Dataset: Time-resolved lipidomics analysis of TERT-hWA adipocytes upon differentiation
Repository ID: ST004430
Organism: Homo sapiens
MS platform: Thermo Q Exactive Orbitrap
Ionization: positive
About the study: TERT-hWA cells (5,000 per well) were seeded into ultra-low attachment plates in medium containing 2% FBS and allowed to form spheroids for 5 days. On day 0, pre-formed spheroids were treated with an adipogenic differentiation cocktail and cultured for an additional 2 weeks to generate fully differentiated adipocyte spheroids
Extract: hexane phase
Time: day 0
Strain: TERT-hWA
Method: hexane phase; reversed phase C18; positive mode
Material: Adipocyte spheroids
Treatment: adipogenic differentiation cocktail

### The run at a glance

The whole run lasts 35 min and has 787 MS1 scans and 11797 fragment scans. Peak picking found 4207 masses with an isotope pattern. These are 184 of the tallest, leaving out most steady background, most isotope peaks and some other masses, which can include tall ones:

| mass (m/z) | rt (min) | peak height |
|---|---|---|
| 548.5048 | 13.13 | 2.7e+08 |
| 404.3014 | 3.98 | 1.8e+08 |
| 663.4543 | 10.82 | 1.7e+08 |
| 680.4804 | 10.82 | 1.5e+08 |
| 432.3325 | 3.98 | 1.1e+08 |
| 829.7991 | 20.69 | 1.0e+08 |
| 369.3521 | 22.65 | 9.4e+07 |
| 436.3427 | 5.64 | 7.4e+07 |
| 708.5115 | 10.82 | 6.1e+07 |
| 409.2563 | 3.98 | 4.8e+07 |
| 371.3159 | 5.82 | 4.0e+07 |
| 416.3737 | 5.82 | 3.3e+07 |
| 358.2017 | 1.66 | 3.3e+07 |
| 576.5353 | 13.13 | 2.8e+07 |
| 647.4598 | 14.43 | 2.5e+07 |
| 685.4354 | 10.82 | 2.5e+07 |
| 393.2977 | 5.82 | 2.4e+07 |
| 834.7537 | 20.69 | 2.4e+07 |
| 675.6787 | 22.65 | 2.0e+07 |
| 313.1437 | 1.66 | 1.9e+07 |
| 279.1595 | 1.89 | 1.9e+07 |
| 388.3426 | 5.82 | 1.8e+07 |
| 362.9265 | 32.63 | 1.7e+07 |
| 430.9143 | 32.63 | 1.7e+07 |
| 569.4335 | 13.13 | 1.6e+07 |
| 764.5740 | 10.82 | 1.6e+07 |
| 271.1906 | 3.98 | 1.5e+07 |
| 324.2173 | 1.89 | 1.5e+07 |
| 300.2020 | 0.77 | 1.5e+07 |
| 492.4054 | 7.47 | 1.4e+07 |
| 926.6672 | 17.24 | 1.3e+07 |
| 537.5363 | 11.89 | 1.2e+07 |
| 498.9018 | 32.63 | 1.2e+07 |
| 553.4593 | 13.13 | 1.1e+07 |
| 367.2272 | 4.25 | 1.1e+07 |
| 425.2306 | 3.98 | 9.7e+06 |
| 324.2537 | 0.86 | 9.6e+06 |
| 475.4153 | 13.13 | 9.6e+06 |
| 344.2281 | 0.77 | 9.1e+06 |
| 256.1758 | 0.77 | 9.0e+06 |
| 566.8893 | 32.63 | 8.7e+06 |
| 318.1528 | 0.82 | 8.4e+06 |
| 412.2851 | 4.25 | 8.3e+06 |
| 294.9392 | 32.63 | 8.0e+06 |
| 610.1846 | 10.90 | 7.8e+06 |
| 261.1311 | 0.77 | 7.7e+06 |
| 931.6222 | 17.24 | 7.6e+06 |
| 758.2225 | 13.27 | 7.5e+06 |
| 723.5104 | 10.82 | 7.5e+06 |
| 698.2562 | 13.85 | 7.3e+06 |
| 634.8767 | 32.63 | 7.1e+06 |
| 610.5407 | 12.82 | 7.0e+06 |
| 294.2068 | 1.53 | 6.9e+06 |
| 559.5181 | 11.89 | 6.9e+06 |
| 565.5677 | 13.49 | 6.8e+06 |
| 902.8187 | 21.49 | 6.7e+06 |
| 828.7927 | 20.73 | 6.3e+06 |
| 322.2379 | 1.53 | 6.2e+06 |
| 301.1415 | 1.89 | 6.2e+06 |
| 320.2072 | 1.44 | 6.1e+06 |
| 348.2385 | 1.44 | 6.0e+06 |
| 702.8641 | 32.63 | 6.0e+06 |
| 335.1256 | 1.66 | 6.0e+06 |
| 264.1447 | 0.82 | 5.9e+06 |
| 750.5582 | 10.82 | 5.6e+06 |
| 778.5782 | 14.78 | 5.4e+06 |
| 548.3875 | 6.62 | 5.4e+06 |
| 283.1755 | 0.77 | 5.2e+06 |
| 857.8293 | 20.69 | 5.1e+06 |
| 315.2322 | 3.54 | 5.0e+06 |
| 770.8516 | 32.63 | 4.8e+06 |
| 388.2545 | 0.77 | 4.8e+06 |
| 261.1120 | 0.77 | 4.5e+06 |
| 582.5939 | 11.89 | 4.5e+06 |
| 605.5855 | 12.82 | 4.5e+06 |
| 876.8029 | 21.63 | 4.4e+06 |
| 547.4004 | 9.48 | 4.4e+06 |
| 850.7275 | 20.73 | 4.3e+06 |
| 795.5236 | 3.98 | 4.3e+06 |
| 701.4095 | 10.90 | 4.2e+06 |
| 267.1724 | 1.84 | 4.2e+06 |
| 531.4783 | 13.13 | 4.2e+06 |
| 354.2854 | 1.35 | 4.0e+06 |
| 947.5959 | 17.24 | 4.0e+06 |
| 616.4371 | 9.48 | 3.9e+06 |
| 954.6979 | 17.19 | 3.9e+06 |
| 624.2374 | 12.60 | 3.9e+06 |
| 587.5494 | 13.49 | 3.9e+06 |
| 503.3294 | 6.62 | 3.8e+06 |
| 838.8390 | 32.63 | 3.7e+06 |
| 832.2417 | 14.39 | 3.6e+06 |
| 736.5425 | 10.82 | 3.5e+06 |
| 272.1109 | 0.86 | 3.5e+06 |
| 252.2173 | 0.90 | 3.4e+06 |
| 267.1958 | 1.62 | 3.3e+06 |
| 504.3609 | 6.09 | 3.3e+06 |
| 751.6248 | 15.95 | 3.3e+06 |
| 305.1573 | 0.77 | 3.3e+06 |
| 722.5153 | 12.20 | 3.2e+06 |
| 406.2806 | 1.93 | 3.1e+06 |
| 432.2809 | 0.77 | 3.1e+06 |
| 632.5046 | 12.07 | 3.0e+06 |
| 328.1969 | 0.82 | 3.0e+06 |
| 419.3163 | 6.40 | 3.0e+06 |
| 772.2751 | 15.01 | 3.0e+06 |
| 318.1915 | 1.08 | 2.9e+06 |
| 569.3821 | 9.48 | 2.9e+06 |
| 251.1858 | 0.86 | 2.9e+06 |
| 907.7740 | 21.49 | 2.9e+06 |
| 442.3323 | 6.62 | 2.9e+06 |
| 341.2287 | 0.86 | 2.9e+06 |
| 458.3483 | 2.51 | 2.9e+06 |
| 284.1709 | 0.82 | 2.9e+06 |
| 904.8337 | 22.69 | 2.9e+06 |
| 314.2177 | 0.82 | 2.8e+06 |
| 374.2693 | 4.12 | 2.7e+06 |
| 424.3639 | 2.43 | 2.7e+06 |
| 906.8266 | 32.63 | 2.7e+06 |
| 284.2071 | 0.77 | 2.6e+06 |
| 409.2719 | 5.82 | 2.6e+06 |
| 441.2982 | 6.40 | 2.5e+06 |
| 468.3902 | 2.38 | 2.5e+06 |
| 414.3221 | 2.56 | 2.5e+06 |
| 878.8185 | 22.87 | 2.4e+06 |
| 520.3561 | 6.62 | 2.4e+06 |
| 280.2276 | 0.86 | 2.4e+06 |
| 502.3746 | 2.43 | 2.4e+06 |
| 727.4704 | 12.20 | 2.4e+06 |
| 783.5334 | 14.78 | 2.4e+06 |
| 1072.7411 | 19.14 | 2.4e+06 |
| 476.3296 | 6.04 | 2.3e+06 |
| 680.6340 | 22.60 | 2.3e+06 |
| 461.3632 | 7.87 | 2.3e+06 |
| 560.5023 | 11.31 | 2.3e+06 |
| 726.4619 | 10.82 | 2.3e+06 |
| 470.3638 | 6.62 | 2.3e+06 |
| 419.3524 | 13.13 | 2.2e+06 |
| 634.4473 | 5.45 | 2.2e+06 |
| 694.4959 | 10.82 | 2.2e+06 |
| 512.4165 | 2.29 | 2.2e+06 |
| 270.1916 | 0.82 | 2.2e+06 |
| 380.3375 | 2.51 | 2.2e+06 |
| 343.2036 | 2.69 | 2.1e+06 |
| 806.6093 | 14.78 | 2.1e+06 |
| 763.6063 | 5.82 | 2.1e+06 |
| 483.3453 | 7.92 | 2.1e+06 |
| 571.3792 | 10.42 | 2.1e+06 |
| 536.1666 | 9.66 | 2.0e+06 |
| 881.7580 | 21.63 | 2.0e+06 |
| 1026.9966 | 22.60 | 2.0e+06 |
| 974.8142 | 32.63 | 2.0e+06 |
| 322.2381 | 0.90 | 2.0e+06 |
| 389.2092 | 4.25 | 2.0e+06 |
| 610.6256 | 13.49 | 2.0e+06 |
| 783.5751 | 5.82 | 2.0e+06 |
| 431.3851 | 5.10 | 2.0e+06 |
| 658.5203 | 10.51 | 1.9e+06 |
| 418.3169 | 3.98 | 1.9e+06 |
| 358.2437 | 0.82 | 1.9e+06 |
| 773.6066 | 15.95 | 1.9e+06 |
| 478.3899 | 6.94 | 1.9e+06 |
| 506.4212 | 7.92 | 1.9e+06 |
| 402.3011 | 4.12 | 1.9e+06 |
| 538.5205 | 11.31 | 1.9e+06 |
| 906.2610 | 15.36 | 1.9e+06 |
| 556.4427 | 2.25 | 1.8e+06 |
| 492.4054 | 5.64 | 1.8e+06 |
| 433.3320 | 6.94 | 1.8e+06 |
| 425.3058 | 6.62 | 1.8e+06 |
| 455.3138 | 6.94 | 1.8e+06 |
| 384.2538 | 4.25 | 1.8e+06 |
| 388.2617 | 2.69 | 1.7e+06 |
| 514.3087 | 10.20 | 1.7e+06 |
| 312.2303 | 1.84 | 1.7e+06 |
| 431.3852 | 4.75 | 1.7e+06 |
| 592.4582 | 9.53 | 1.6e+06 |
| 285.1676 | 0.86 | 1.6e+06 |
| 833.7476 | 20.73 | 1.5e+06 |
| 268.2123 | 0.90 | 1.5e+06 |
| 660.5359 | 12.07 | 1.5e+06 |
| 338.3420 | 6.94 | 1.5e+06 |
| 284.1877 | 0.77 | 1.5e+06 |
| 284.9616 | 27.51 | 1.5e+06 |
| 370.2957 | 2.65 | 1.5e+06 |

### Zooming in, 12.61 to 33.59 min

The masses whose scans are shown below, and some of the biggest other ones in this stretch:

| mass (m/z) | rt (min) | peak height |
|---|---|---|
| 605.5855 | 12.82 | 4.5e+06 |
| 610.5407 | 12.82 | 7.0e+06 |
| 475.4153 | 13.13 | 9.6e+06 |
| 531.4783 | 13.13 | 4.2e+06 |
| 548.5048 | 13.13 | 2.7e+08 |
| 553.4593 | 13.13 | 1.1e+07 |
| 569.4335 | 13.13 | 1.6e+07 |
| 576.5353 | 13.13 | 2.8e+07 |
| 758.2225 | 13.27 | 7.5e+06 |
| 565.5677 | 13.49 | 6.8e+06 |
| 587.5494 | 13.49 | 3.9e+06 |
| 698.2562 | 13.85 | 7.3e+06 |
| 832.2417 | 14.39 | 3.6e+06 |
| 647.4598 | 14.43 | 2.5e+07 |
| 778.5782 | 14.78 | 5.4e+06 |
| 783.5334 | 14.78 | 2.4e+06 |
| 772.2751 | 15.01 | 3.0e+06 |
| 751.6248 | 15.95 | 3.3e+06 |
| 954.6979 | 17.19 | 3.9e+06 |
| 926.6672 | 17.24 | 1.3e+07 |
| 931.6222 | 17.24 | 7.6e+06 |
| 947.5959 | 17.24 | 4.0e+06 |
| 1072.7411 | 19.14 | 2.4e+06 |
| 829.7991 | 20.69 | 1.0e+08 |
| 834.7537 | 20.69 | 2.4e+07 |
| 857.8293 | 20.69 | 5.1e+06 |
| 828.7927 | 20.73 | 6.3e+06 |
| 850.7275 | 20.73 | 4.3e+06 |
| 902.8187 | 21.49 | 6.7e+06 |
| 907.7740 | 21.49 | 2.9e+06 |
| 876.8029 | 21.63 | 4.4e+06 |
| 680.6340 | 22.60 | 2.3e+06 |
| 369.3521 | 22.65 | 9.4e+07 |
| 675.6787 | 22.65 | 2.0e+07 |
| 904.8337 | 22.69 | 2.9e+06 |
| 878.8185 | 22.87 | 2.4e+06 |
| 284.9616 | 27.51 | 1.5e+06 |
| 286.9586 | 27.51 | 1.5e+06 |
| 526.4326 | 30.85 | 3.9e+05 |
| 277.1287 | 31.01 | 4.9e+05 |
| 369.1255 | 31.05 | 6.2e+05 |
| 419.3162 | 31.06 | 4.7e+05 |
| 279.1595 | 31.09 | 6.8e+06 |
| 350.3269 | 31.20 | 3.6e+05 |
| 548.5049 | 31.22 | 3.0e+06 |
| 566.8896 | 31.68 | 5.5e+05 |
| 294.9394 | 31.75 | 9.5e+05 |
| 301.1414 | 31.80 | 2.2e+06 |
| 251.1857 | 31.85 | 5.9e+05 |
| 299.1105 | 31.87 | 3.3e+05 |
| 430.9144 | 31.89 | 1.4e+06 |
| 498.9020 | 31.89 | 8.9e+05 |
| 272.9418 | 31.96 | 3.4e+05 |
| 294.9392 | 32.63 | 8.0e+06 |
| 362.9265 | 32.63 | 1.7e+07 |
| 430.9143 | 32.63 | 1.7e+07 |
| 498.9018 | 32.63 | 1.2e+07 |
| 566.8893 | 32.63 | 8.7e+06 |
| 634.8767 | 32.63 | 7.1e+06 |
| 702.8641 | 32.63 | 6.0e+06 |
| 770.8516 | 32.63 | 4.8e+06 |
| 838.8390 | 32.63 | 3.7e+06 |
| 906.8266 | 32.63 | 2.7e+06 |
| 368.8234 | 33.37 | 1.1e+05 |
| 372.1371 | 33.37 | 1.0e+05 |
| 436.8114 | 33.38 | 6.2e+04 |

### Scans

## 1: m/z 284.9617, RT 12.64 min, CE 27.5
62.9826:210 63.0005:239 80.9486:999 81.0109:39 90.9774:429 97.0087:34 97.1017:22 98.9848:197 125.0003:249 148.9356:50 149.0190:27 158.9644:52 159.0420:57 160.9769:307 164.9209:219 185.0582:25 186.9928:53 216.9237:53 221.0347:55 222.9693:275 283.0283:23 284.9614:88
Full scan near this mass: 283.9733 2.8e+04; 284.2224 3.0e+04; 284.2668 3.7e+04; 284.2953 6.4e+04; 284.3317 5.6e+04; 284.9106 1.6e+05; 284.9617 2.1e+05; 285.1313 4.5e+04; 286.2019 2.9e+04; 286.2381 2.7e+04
[M+H]+ of C6H12Cl3O4P: Tris(2-chloroethyl) phosphate, O=P(OCCCl)(OCCCl)OCCCl. Much of the strong signal is not assigned to this ion. The spectrum may be mixed.

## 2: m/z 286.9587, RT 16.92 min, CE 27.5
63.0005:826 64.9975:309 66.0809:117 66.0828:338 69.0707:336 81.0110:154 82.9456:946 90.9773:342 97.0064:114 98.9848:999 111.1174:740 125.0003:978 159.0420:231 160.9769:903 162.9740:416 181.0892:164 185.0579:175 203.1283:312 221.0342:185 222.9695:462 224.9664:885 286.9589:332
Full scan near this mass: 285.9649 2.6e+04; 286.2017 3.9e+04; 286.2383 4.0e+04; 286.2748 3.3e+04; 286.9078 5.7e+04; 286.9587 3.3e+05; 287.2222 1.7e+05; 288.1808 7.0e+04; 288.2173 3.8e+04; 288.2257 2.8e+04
Ion formula C6H13Cl3O4P+; adduct and structure open. The selected precursor is its M+2 isotope peak. The spectrum may be mixed.

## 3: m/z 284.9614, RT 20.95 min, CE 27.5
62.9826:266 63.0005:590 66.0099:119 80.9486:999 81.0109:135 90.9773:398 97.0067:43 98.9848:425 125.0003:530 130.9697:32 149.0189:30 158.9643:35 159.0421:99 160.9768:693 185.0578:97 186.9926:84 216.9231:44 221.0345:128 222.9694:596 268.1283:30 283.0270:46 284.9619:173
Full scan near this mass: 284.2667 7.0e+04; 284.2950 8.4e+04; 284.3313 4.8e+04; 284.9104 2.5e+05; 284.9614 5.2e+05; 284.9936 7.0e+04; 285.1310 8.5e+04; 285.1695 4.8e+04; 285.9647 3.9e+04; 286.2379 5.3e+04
[M+H]+ of C6H12Cl3O4P: Tris(2-chloroethyl) phosphate, O=P(OCCCl)(OCCCl)OCCCl. The spectrum may be mixed.

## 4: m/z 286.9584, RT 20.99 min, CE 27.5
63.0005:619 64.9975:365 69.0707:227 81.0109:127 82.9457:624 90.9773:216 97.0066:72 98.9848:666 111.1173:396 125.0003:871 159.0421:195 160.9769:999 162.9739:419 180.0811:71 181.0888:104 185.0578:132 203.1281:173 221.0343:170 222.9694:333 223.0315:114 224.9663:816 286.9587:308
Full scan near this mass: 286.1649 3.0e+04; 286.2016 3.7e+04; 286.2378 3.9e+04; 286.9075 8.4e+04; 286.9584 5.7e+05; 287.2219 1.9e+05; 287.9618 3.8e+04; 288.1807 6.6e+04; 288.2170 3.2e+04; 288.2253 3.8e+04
[M+H]+ of C6H12Cl3O4P: Tris(2-chloroethyl) phosphate, O=P(OCCCl)(OCCCl)OCCCl. The selected precursor is its M+2 isotope peak.

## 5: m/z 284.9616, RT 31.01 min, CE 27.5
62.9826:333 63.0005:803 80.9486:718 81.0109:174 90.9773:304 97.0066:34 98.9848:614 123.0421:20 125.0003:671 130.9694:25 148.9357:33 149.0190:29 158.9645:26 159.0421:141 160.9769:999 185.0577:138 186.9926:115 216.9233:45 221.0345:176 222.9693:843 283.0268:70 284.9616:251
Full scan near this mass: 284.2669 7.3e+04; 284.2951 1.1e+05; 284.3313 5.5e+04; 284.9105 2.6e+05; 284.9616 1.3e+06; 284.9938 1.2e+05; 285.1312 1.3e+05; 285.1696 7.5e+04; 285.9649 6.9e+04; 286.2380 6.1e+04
[M+H]+ of C6H12Cl3O4P: Tris(2-chloroethyl) phosphate, O=P(OCCCl)(OCCCl)OCCCl.
Chance of each structure for C6H12Cl3O4P [M+H]+: Tris(2-chloroethyl) phosphate, O=P(OCCCl)(OCCCl)OCCCl: 99% | not listed: 1%

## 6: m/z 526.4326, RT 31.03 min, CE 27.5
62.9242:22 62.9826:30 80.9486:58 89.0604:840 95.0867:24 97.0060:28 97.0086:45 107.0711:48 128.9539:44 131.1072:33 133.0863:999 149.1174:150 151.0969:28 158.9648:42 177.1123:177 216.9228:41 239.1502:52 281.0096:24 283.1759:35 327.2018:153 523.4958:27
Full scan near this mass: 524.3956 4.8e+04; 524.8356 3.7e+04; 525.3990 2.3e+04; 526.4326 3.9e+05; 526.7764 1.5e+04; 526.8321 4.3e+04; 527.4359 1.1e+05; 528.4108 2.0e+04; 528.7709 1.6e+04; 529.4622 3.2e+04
Ion C27H60NO8+, likely [M+NH4]+ of C27H56O8; structure open. Class: Organooxygen compounds.
Peaks: 107.0711 = C4H11O3+ | 149.1174 = C7H17O3+ | 239.1502 = C10H23O6+ | 327.2018 = C14H31O8+
Chance of each structure for C27H56O8 [M+NH4]+: CCCCCCCCCCCCCOCCOCCOCCOCCOCCOCCOCCO: 27% | CC(C)CCCCCCCCCCOCCOCCOCCOCCOCCOCCOCCO: 7% | CCCCCCCCCCCC(C)OCCOCCOCCOCCOCCOCCOCCO (in silico): 4% | not listed: 62%

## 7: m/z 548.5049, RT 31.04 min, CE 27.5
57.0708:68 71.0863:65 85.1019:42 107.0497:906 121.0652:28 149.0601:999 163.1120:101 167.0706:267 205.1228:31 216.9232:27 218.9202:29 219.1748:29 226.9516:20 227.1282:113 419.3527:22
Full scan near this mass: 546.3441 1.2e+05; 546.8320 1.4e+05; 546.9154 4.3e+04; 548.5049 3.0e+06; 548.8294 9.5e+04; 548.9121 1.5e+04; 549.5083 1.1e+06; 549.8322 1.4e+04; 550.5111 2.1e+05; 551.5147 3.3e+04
Ion formula C35H66NO3+; adduct and structure open.
Peaks: 57.0708 = C4H9+ | 71.0863 = C5H11+ | 85.1019 = C6H13+ | 107.0497 = C7H7O+ | 149.0601 = C9H9O2+ | 163.1120 = C11H15O+ | 167.0706 = C9H11O3+

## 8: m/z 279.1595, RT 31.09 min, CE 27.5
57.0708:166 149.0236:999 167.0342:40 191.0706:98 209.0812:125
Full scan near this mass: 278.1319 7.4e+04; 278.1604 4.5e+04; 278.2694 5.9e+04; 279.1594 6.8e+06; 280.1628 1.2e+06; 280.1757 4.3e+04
Ion C16H23O4+, likely [M+H]+ of C16H22O4; structure open. Class: Benzene and substituted derivatives.
Peaks: 57.0708 = C4H9+ | 149.0236 = C8H5O3+ | 191.0706 = C11H11O3+ (loss of C5H12O) | 209.0812 = C11H13O4+ (loss of C5H10)
Chance of each structure for C16H22O4 [M+H]+: 2-O-pentan-2-yl 1-O-propyl benzene-1,2-dicarboxylate, CCCOC(=O)c1ccccc1C(=O)OC(C)CCC: 6% | Dibutyl phthalate, CCCCOC(=O)c1ccccc1C(=O)OCCCC: 4% | Diisobutyl phthalate, CC(C)COC(=O)c1ccccc1C(=O)OCC(C)C: 3% | not listed: 87%

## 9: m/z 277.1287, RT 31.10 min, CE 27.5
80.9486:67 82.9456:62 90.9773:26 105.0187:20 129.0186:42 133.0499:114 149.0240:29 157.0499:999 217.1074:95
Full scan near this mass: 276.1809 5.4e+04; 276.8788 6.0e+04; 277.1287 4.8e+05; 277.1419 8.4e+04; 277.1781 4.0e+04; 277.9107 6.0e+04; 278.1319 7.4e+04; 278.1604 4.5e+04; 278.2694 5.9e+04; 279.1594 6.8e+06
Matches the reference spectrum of Triethyl citrate. Formula C12H20O7, ion [M+H]+, structure CCOC(=O)CC(O)(CC(=O)OCC)C(=O)OCC.
Peaks: 105.0187 = C3H5O4+ | 129.0186 = C5H5O4+ | 133.0499 = C5H9O4+ | 157.0499 = C7H9O4+

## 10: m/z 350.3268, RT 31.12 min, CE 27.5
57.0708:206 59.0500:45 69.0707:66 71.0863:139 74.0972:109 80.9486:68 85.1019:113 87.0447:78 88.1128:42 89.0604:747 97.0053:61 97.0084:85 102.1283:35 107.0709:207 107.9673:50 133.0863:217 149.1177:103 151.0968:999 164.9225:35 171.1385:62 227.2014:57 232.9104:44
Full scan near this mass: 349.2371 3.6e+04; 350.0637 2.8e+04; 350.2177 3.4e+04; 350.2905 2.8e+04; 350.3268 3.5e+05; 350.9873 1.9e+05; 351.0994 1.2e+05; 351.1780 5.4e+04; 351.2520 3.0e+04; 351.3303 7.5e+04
Ion C19H44NO4+, likely [M+NH4]+ of C19H40O4; structure open. Class: Organooxygen compounds.
Peaks: 57.0708 = C4H9+ | 59.0500 = C3H7O+ | 69.0707 = C5H9+ | 71.0863 = C5H11+ | 85.1019 = C6H13+ | 87.0447 = C4H7O2+ | 107.0709 = C4H11O3+ | 149.1177 = C7H17O3+ | 151.0968 = C6H15O4+ | 171.1385 = C10H19O2+
Chance of each structure for C19H40O4 [M+NH4]+: 2-[2-(2-tridecoxyethoxy)ethoxy]ethanol, CCCCCCCCCCCCCOCCOCCOCCO: 50% | 2-[2-(2-tridecan-2-yloxyethoxy)ethoxy]ethanol, CCCCCCCCCCCC(C)OCCOCCOCCO: 7% | 2-[2-[2-(11-methyldodecoxy)ethoxy]ethoxy]ethanol, CC(C)CCCCCCCCCCOCCOCCOCCO: 3% | not listed: 40%

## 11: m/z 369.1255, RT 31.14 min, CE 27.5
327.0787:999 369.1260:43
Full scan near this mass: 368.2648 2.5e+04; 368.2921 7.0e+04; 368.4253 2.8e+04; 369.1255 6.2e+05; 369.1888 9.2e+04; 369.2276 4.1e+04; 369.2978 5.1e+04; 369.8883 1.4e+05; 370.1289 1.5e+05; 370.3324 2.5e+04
Ion C21H22O4P+, likely [M+H]+ of C21H21O4P; structure open.
Peaks: 327.0787 = C18H16O4P+ (loss of C3H6) | 369.1260 = precursor
Chance of each structure for C21H21O4P [M+H]+: 2-Isopropylphenyl diphenyl phosphate, CC(C)c1ccccc1OP(=O)(Oc1ccccc1)Oc1ccccc1: 16% | not listed: 84%

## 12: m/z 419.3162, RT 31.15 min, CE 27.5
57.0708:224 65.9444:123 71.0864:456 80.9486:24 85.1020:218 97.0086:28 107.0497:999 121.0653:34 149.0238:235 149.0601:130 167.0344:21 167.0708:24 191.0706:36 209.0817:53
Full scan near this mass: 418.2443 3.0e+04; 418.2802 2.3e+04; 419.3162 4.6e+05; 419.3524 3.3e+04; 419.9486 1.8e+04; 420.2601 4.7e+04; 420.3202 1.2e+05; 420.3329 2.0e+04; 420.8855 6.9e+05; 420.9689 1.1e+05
Ion C26H43O4+, likely [M+H]+ of C26H42O4; structure open.
Peaks: 57.0708 = C4H9+ | 71.0864 = C5H11+ | 85.1020 = C6H13+ | 107.0497 = C7H7O+ | 149.0238 = C8H5O3+ | 149.0601 = C9H9O2+ | 209.0817 = C11H13O4+

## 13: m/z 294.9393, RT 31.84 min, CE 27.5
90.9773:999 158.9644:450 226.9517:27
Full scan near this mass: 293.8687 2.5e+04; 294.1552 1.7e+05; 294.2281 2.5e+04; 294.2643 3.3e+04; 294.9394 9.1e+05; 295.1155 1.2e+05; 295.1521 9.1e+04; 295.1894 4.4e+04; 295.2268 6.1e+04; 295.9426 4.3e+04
Likely salt cluster ion.

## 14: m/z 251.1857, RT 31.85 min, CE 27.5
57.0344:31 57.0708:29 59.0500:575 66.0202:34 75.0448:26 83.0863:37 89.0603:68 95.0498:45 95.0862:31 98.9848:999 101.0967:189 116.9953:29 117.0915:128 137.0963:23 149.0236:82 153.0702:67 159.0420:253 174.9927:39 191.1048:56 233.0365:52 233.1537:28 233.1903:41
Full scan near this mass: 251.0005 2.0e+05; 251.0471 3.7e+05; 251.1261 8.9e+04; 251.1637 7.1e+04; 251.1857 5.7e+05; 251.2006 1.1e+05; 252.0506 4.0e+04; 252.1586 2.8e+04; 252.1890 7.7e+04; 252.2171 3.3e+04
Ion C12H27O5+, likely [M+H]+ of C12H26O5; structure open. The spectrum may be mixed.

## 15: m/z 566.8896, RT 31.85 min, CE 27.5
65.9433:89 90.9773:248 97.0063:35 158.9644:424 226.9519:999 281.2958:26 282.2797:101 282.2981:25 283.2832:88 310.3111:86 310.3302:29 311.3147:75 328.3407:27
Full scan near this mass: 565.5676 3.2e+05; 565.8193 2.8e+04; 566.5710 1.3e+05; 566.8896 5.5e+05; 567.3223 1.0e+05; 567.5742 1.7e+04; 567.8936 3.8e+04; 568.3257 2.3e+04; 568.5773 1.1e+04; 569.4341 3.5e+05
Likely salt cluster ion.

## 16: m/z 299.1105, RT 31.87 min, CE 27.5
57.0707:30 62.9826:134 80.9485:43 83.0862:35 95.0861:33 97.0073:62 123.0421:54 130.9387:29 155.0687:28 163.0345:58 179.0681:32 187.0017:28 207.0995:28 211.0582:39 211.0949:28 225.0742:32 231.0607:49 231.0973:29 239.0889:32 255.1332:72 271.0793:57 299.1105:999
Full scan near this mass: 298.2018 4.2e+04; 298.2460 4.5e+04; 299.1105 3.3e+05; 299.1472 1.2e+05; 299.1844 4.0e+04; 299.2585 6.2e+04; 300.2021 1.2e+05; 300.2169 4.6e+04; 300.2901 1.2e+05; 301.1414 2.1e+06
Ion C12H20NaO7+, likely [M+Na]+ of C12H20O7; structure open.

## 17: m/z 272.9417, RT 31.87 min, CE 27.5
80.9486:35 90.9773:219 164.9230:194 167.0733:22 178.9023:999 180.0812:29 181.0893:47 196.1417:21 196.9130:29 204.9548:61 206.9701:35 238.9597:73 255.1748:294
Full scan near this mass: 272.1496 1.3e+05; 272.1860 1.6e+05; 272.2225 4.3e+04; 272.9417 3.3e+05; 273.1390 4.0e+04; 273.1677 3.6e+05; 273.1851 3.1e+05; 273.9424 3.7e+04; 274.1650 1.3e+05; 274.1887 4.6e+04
Likely inorganic or metal-containing ion. The spectrum may be mixed.

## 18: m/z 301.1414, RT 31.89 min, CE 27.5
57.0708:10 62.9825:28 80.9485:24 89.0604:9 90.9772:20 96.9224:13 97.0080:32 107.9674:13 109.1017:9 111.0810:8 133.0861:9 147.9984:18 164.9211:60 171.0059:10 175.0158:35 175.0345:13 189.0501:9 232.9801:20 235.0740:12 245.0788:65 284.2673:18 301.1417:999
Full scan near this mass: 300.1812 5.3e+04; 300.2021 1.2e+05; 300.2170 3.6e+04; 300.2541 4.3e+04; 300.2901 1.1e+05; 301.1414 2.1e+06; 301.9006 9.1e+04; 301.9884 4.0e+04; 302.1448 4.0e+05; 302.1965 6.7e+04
Likely Dibutyl phthalate, CCCCOC(=O)c1ccccc1C(=O)OCCCC or a close isomer (C16H22O4, [M+Na]+).

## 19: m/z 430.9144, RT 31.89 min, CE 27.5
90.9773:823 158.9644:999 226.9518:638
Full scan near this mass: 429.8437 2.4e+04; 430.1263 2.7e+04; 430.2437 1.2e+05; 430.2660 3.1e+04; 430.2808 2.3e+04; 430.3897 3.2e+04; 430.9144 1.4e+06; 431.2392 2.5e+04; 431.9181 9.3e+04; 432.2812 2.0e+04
Likely salt cluster ion.

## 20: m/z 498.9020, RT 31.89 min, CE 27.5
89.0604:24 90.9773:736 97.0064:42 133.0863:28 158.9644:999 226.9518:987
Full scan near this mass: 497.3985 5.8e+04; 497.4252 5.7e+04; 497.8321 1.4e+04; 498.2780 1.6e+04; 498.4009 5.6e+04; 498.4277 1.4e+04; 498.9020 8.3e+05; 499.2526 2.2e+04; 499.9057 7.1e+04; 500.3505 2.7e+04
Likely salt cluster ion.

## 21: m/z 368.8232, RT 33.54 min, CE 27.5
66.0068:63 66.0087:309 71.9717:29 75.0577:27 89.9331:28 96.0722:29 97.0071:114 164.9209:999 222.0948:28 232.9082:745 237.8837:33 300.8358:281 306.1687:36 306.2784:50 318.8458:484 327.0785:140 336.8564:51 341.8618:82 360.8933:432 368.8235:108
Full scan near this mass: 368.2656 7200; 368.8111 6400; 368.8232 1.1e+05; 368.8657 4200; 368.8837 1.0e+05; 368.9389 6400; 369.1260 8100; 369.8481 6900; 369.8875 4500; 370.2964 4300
Likely inorganic or metal-containing ion. The spectrum may be mixed.

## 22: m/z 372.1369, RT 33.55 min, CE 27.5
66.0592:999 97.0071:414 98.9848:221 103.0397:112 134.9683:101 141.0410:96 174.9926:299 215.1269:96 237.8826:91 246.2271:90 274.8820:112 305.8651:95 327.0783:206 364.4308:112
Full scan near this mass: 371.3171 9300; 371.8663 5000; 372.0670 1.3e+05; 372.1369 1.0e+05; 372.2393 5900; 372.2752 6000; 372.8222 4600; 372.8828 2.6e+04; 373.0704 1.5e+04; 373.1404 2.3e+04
By mass alone: 103.0397 C4H7O3+. Formula: undetermined. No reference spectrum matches. The spectrum may be mixed.

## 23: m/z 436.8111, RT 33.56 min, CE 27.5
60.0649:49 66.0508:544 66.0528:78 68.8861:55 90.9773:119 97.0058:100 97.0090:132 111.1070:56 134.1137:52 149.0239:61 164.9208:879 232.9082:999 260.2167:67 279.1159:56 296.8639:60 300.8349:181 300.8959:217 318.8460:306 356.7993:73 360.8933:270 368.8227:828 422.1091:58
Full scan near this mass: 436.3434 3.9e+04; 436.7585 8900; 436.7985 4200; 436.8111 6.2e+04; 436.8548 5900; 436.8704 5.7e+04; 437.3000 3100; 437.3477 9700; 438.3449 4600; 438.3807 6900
Likely inorganic or metal-containing ion. The spectrum may be mixed.

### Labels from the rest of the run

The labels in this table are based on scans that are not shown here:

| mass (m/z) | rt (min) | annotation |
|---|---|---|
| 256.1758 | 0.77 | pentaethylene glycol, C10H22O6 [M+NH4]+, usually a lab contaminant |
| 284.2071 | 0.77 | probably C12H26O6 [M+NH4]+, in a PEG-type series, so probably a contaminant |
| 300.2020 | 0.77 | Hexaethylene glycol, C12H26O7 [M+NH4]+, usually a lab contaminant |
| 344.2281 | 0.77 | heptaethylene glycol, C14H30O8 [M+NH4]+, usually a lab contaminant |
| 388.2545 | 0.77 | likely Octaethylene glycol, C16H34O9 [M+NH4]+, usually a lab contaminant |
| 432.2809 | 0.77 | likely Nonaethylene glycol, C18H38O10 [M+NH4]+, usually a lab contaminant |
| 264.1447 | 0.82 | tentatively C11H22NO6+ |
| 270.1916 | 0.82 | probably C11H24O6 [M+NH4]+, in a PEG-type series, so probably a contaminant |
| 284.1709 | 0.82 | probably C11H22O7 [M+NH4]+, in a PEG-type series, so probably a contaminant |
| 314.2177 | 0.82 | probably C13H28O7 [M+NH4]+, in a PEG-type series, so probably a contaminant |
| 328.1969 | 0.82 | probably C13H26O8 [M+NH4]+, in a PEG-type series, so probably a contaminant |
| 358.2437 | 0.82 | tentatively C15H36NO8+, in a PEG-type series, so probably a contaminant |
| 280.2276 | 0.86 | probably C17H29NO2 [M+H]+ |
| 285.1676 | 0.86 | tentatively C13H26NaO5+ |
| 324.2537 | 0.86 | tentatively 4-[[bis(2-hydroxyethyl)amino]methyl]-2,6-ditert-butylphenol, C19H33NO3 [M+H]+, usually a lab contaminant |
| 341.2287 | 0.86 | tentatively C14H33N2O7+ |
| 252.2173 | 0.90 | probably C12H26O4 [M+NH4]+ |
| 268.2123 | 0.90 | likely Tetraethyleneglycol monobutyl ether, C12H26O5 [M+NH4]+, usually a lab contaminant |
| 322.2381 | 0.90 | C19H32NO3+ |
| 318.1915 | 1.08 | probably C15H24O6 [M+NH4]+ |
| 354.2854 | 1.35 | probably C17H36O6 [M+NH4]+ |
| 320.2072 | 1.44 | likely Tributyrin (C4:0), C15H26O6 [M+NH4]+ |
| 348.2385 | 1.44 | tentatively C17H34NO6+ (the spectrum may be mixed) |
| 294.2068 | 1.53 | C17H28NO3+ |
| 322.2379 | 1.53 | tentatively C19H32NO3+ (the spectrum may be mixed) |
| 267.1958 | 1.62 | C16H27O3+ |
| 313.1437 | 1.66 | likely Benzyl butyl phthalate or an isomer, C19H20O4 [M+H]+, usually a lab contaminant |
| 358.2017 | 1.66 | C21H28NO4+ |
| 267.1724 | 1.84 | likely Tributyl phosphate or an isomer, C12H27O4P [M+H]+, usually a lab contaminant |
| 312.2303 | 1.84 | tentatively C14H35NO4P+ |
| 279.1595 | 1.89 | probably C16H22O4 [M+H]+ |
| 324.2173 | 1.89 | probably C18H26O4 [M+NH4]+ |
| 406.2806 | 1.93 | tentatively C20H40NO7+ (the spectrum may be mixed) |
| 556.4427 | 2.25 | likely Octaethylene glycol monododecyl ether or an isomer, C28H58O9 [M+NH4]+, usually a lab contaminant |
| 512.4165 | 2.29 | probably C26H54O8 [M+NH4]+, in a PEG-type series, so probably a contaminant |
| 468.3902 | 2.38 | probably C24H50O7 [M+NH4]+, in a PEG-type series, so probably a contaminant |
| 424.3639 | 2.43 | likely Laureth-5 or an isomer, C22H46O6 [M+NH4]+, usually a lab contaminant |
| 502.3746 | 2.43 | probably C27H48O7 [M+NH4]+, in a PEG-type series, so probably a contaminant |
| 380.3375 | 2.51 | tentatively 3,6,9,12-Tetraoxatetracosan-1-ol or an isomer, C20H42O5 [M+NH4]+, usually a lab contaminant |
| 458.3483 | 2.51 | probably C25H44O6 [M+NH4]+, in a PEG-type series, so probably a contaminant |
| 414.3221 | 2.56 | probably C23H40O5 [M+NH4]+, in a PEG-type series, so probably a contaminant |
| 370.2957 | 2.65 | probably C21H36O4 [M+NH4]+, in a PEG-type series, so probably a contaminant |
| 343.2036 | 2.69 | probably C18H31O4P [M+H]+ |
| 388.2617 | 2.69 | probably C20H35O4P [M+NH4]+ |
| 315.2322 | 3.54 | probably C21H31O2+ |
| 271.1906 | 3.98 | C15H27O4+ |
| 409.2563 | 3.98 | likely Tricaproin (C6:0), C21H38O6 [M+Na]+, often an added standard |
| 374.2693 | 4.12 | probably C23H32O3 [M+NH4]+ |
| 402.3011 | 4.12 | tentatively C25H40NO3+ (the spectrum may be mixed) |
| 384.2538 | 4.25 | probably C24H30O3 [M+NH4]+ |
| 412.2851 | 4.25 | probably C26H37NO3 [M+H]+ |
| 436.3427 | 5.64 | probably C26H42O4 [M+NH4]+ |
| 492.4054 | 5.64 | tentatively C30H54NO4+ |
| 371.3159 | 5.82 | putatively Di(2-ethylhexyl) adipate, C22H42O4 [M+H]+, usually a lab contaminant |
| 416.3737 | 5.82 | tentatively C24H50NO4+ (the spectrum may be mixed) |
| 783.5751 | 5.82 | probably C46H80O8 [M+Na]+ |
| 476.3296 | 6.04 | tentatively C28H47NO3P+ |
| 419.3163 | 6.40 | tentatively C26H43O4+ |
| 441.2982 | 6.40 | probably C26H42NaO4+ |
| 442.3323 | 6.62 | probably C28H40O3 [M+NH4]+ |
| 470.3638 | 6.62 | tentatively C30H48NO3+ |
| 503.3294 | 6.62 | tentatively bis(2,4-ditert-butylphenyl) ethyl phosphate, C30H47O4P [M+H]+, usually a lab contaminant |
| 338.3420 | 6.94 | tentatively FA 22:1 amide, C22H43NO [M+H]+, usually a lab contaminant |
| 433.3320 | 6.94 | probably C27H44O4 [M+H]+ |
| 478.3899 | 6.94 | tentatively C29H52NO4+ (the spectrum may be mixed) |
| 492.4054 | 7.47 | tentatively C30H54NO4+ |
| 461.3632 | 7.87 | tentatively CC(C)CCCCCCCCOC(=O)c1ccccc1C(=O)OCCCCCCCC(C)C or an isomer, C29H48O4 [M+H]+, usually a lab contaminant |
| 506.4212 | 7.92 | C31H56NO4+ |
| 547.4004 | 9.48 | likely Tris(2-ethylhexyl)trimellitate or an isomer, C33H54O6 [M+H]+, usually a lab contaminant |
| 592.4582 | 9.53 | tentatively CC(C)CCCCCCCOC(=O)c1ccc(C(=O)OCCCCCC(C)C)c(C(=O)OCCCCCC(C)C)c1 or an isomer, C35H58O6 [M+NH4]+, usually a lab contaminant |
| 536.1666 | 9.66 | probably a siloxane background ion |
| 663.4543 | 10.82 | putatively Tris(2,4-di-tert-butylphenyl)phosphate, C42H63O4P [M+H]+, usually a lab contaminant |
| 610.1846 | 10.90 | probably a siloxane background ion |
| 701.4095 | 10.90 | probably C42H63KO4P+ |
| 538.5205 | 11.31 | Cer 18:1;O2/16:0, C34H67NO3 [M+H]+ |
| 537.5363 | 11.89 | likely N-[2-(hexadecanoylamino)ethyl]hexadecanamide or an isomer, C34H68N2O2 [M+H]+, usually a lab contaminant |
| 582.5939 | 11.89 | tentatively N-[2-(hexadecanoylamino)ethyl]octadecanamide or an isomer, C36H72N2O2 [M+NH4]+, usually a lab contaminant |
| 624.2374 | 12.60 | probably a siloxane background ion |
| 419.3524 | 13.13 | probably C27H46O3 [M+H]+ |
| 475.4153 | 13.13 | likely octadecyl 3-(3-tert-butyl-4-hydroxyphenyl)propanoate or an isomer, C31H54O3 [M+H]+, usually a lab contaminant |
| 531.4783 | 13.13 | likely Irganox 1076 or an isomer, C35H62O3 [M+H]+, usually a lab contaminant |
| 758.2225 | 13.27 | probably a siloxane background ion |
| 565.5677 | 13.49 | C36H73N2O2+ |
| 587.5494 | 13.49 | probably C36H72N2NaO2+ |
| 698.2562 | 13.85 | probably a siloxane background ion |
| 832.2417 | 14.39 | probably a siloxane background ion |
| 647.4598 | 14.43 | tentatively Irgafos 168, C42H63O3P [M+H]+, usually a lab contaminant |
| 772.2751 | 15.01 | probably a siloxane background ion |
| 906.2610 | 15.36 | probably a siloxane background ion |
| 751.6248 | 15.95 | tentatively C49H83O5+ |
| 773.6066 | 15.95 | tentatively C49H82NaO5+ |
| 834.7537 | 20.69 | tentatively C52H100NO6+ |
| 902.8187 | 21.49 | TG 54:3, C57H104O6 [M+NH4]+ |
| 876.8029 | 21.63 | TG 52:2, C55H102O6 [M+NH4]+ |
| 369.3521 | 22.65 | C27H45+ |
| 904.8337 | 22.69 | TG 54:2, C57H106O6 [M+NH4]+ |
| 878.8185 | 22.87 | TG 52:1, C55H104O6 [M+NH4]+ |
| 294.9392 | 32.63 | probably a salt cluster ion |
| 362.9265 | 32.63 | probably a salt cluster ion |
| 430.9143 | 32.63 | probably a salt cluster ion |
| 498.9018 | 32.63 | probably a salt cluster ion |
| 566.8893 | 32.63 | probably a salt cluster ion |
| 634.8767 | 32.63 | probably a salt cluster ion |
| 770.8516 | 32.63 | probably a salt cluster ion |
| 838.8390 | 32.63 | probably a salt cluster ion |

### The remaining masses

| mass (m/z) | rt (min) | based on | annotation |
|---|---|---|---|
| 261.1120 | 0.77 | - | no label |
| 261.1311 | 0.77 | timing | probably [M+Na]+ of the molecule that gives 256.1758 (pentaethylene glycol), usually a lab contaminant |
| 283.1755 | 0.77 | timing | probably [M+H]+ of the molecule that gives 300.2020 (Hexaethylene glycol), usually a lab contaminant |
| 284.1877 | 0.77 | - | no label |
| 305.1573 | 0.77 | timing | probably [M+Na]+ of the molecule that gives 300.2020 (Hexaethylene glycol), usually a lab contaminant |
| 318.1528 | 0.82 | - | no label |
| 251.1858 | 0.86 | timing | probably [M+H]+ of the molecule that gives 268.2123 (likely Tetraethyleneglycol monobutyl ether), usually a lab contaminant |
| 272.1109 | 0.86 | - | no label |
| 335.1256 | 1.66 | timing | probably [M+Na]+ of the molecule that gives 313.1437 (likely Benzyl butyl phthalate or an isomer), usually a lab contaminant |
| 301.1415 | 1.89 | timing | probably [M+Na]+ of the molecule that gives 279.1595 (C16H22O4) |
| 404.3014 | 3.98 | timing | probably [M+NH4]+ of the molecule that gives 409.2563 (likely Tricaproin (C6:0)), often an added standard |
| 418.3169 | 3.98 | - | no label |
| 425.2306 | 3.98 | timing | probably [M+K]+ of the molecule that gives 409.2563 (likely Tricaproin (C6:0)), often an added standard |
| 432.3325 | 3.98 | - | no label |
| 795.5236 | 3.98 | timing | probably [2M+Na]+ of the molecule that gives 409.2563 (likely Tricaproin (C6:0)), often an added standard |
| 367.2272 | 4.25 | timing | probably [M+H]+ of the molecule that gives 384.2538 (C24H30O3) |
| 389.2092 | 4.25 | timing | probably [M+Na]+ of the molecule that gives 384.2538 (C24H30O3) |
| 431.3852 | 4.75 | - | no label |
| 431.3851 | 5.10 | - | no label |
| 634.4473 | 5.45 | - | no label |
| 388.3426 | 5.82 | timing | probably [M+NH4]+ of the molecule that gives 371.3159 (putatively Di(2-ethylhexyl) adipate), usually a lab contaminant |
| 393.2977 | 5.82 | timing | probably [M+Na]+ of the molecule that gives 371.3159 (putatively Di(2-ethylhexyl) adipate), usually a lab contaminant |
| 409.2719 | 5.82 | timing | probably [M+K]+ of the molecule that gives 371.3159 (putatively Di(2-ethylhexyl) adipate), usually a lab contaminant |
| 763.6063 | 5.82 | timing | probably [2M+Na]+ of the molecule that gives 371.3159 (putatively Di(2-ethylhexyl) adipate), usually a lab contaminant |
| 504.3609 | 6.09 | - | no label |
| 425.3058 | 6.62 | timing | probably [M+H]+ of the molecule that gives 442.3323 (C28H40O3) |
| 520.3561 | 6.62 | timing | probably [M+NH4]+ of the molecule that gives 503.3294 (tentatively bis(2,4-ditert-butylphenyl) ethyl phosphate), usually a lab contaminant |
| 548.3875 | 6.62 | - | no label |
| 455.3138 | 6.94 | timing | probably [M+Na]+ of the molecule that gives 433.3320 (C27H44O4) |
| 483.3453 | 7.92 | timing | probably [M+Na]+ of the molecule that gives 461.3632 (C29H48O4), usually a lab contaminant |
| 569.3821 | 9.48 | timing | probably [M+Na]+ of the molecule that gives 547.4004 (likely Tris(2-ethylhexyl)trimellitate or an isomer), usually a lab contaminant |
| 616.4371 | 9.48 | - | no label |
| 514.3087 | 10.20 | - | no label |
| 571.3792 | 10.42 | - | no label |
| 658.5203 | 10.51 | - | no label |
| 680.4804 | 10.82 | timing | probably [M+NH4]+ of the molecule that gives 663.4543 (putatively Tris(2,4-di-tert-butylphenyl)phosphate), usually a lab contaminant |
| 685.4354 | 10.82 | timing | probably [M+Na]+ of the molecule that gives 663.4543 (putatively Tris(2,4-di-tert-butylphenyl)phosphate), usually a lab contaminant |
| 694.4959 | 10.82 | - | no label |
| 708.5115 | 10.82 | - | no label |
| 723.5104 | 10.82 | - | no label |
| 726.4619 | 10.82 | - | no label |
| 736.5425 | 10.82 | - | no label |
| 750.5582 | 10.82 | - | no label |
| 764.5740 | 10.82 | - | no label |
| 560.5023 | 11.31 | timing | probably [M+Na]+ of the molecule that gives 538.5205 (Cer 18:1;O2/16:0) |
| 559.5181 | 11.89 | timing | probably [M+Na]+ of the molecule that gives 537.5363 (likely N-[2-(hexadecanoylamino)ethyl]hexadecanamide or an isomer), usually a lab contaminant |
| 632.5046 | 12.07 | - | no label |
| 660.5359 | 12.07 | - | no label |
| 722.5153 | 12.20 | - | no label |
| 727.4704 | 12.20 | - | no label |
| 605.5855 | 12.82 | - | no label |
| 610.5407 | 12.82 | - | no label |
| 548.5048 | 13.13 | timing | probably [M+NH4]+ of the molecule that gives 531.4783 (likely Irganox 1076 or an isomer), usually a lab contaminant |
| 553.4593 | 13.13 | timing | probably [M+Na]+ of the molecule that gives 531.4783 (likely Irganox 1076 or an isomer), usually a lab contaminant |
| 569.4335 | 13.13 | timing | probably [M+K]+ of the molecule that gives 531.4783 (likely Irganox 1076 or an isomer), usually a lab contaminant |
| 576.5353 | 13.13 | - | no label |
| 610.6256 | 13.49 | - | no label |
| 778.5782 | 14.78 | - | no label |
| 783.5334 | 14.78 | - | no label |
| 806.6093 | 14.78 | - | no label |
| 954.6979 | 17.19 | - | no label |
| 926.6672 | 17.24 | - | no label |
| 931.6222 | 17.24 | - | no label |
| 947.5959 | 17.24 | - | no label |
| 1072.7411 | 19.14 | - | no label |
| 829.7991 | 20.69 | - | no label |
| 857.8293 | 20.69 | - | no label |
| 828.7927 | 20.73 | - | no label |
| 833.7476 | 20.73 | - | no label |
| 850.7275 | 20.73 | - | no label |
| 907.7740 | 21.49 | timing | probably [M+Na]+ of the molecule that gives 902.8187 (TG 54:3) |
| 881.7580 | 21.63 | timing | probably [M+Na]+ of the molecule that gives 876.8029 (TG 52:2) |
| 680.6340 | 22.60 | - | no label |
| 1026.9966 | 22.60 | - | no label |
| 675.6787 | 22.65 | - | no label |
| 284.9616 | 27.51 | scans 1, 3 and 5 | likely Tris(2-chloroethyl) phosphate, C6H12Cl3O4P [M+H]+ (the spectrum may be mixed), usually a lab contaminant |
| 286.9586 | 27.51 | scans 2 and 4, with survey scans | probably an isotope peak of 284.9616 |
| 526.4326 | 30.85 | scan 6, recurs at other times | probably C27H56O8 [M+NH4]+ (perhaps background, or a peak's tail) |
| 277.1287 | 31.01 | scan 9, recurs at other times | putatively Triethyl citrate, C12H20O7 [M+H]+, usually a lab contaminant (perhaps background, or a peak's tail) |
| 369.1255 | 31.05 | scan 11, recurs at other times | probably C21H21O4P [M+H]+ (perhaps background, or a peak's tail) |
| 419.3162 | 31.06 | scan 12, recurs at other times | probably C26H42O4 [M+H]+ (perhaps background, or a peak's tail) |
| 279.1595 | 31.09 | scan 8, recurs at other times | probably C16H22O4 [M+H]+ (perhaps background, or a peak's tail) |
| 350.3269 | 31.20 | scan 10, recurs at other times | probably C19H40O4 [M+NH4]+ (perhaps background, or a peak's tail) |
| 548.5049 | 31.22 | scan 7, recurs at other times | C35H66NO3+ (perhaps background, or a peak's tail) |
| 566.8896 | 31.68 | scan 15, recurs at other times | probably a salt cluster ion (perhaps background, or a peak's tail) |
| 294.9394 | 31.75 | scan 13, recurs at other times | probably a salt cluster ion (perhaps background, or a peak's tail) |
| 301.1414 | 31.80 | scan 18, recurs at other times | likely Dibutyl phthalate or an isomer, C16H22O4 [M+Na]+, usually a lab contaminant (perhaps background, or a peak's tail) |
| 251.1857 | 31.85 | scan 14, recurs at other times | probably C12H26O5 [M+H]+ (the spectrum may be mixed) (perhaps background, or a peak's tail) |
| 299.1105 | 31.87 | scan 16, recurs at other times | probably C12H20O7 [M+Na]+ (perhaps background, or a peak's tail) |
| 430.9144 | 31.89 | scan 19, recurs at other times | probably a salt cluster ion (perhaps background, or a peak's tail) |
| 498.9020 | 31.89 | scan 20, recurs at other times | probably a salt cluster ion (perhaps background, or a peak's tail) |
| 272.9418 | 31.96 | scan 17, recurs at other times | probably an inorganic or metal-containing ion (perhaps background, or a peak's tail) |
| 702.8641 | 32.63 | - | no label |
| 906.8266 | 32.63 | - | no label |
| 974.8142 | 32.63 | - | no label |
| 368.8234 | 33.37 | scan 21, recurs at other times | probably an inorganic or metal-containing ion (perhaps background, or a peak's tail) |
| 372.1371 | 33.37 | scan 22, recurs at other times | no label (perhaps background, or a peak's tail) |
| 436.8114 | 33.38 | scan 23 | probably an inorganic or metal-containing ion |

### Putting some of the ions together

- At 0.77 min, 3 masses probably come from one molecule, Hexaethylene glycol (C12H26O7), usually a lab contaminant: 300.2020 [M+NH4]+, 283.1755 [M+H]+ and 305.1573 [M+Na]+.
- At 0.77 min, 2 masses probably come from one molecule, pentaethylene glycol (C10H22O6), usually a lab contaminant: 256.1758 [M+NH4]+ and 261.1311 [M+Na]+.
- At 0.90 min, 2 masses probably come from one molecule, likely Tetraethyleneglycol monobutyl ether (C12H26O5), usually a lab contaminant: 268.2123 [M+NH4]+ and 251.1858 [M+H]+.
- At 1.66 min, 2 masses probably come from one molecule, likely Benzyl butyl phthalate or an isomer (C19H20O4), usually a lab contaminant: 313.1437 [M+H]+ and 335.1256 [M+Na]+.
- At 1.89 min, 2 masses probably come from one molecule, C16H22O4: 279.1595 [M+H]+ and 301.1415 [M+Na]+.
- At 3.98 min, 4 masses probably come from one molecule, likely Tricaproin (C6:0) (C21H38O6), often an added standard: 409.2563 [M+Na]+, 404.3014 [M+NH4]+, 425.2306 [M+K]+ and 795.5236 [2M+Na]+.
- At 4.25 min, 3 masses probably come from one molecule, C24H30O3: 384.2538 [M+NH4]+, 367.2272 [M+H]+ and 389.2092 [M+Na]+.
- At 5.82 min, 5 masses probably come from one molecule, putatively Di(2-ethylhexyl) adipate (C22H42O4), usually a lab contaminant: 371.3159 [M+H]+, 393.2977 [M+Na]+, 388.3426 [M+NH4]+, 409.2719 [M+K]+ and 763.6063 [2M+Na]+.
- At 6.62 min, 2 masses probably come from one molecule, tentatively bis(2,4-ditert-butylphenyl) ethyl phosphate (C30H47O4P), usually a lab contaminant: 503.3294 [M+H]+ and 520.3561 [M+NH4]+.
- At 6.62 min, 2 masses probably come from one molecule, C28H40O3: 442.3323 [M+NH4]+ and 425.3058 [M+H]+.
- At 6.94 min, 2 masses probably come from one molecule, C27H44O4: 433.3320 [M+H]+ and 455.3138 [M+Na]+.
- At 7.87 min, 2 masses probably come from one molecule, tentatively CC(C)CCCCCCCCOC(=O)c1ccccc1C(=O)OCCCCCCCC(C)C or an isomer (C29H48O4), usually a lab contaminant: 461.3632 [M+H]+ and 483.3453 [M+Na]+.
- At 9.48 min, 2 masses probably come from one molecule, likely Tris(2-ethylhexyl)trimellitate or an isomer (C33H54O6), usually a lab contaminant: 547.4004 [M+H]+ and 569.3821 [M+Na]+.
- At 10.82 min, 3 masses probably come from one molecule, putatively Tris(2,4-di-tert-butylphenyl)phosphate (C42H63O4P), usually a lab contaminant: 663.4543 [M+H]+, 685.4354 [M+Na]+ and 680.4804 [M+NH4]+.
- At 11.31 min, 2 masses probably come from one molecule, Cer 18:1;O2/16:0 (C34H67NO3): 538.5205 [M+H]+ and 560.5023 [M+Na]+.
- At 11.89 min, 2 masses probably come from one molecule, likely N-[2-(hexadecanoylamino)ethyl]hexadecanamide or an isomer (C34H68N2O2), usually a lab contaminant: 537.5363 [M+H]+ and 559.5181 [M+Na]+.
- At 13.13 min, 4 masses probably come from one molecule, likely Irganox 1076 or an isomer (C35H62O3), usually a lab contaminant: 531.4783 [M+H]+, 553.4593 [M+Na]+, 548.5048 [M+NH4]+ and 569.4335 [M+K]+.
- At 21.49 min, 2 masses probably come from one molecule, TG 54:3 (C57H104O6): 902.8187 [M+NH4]+ and 907.7740 [M+Na]+.
- At 21.63 min, 2 masses probably come from one molecule, TG 52:2 (C55H102O6): 876.8029 [M+NH4]+ and 881.7580 [M+Na]+.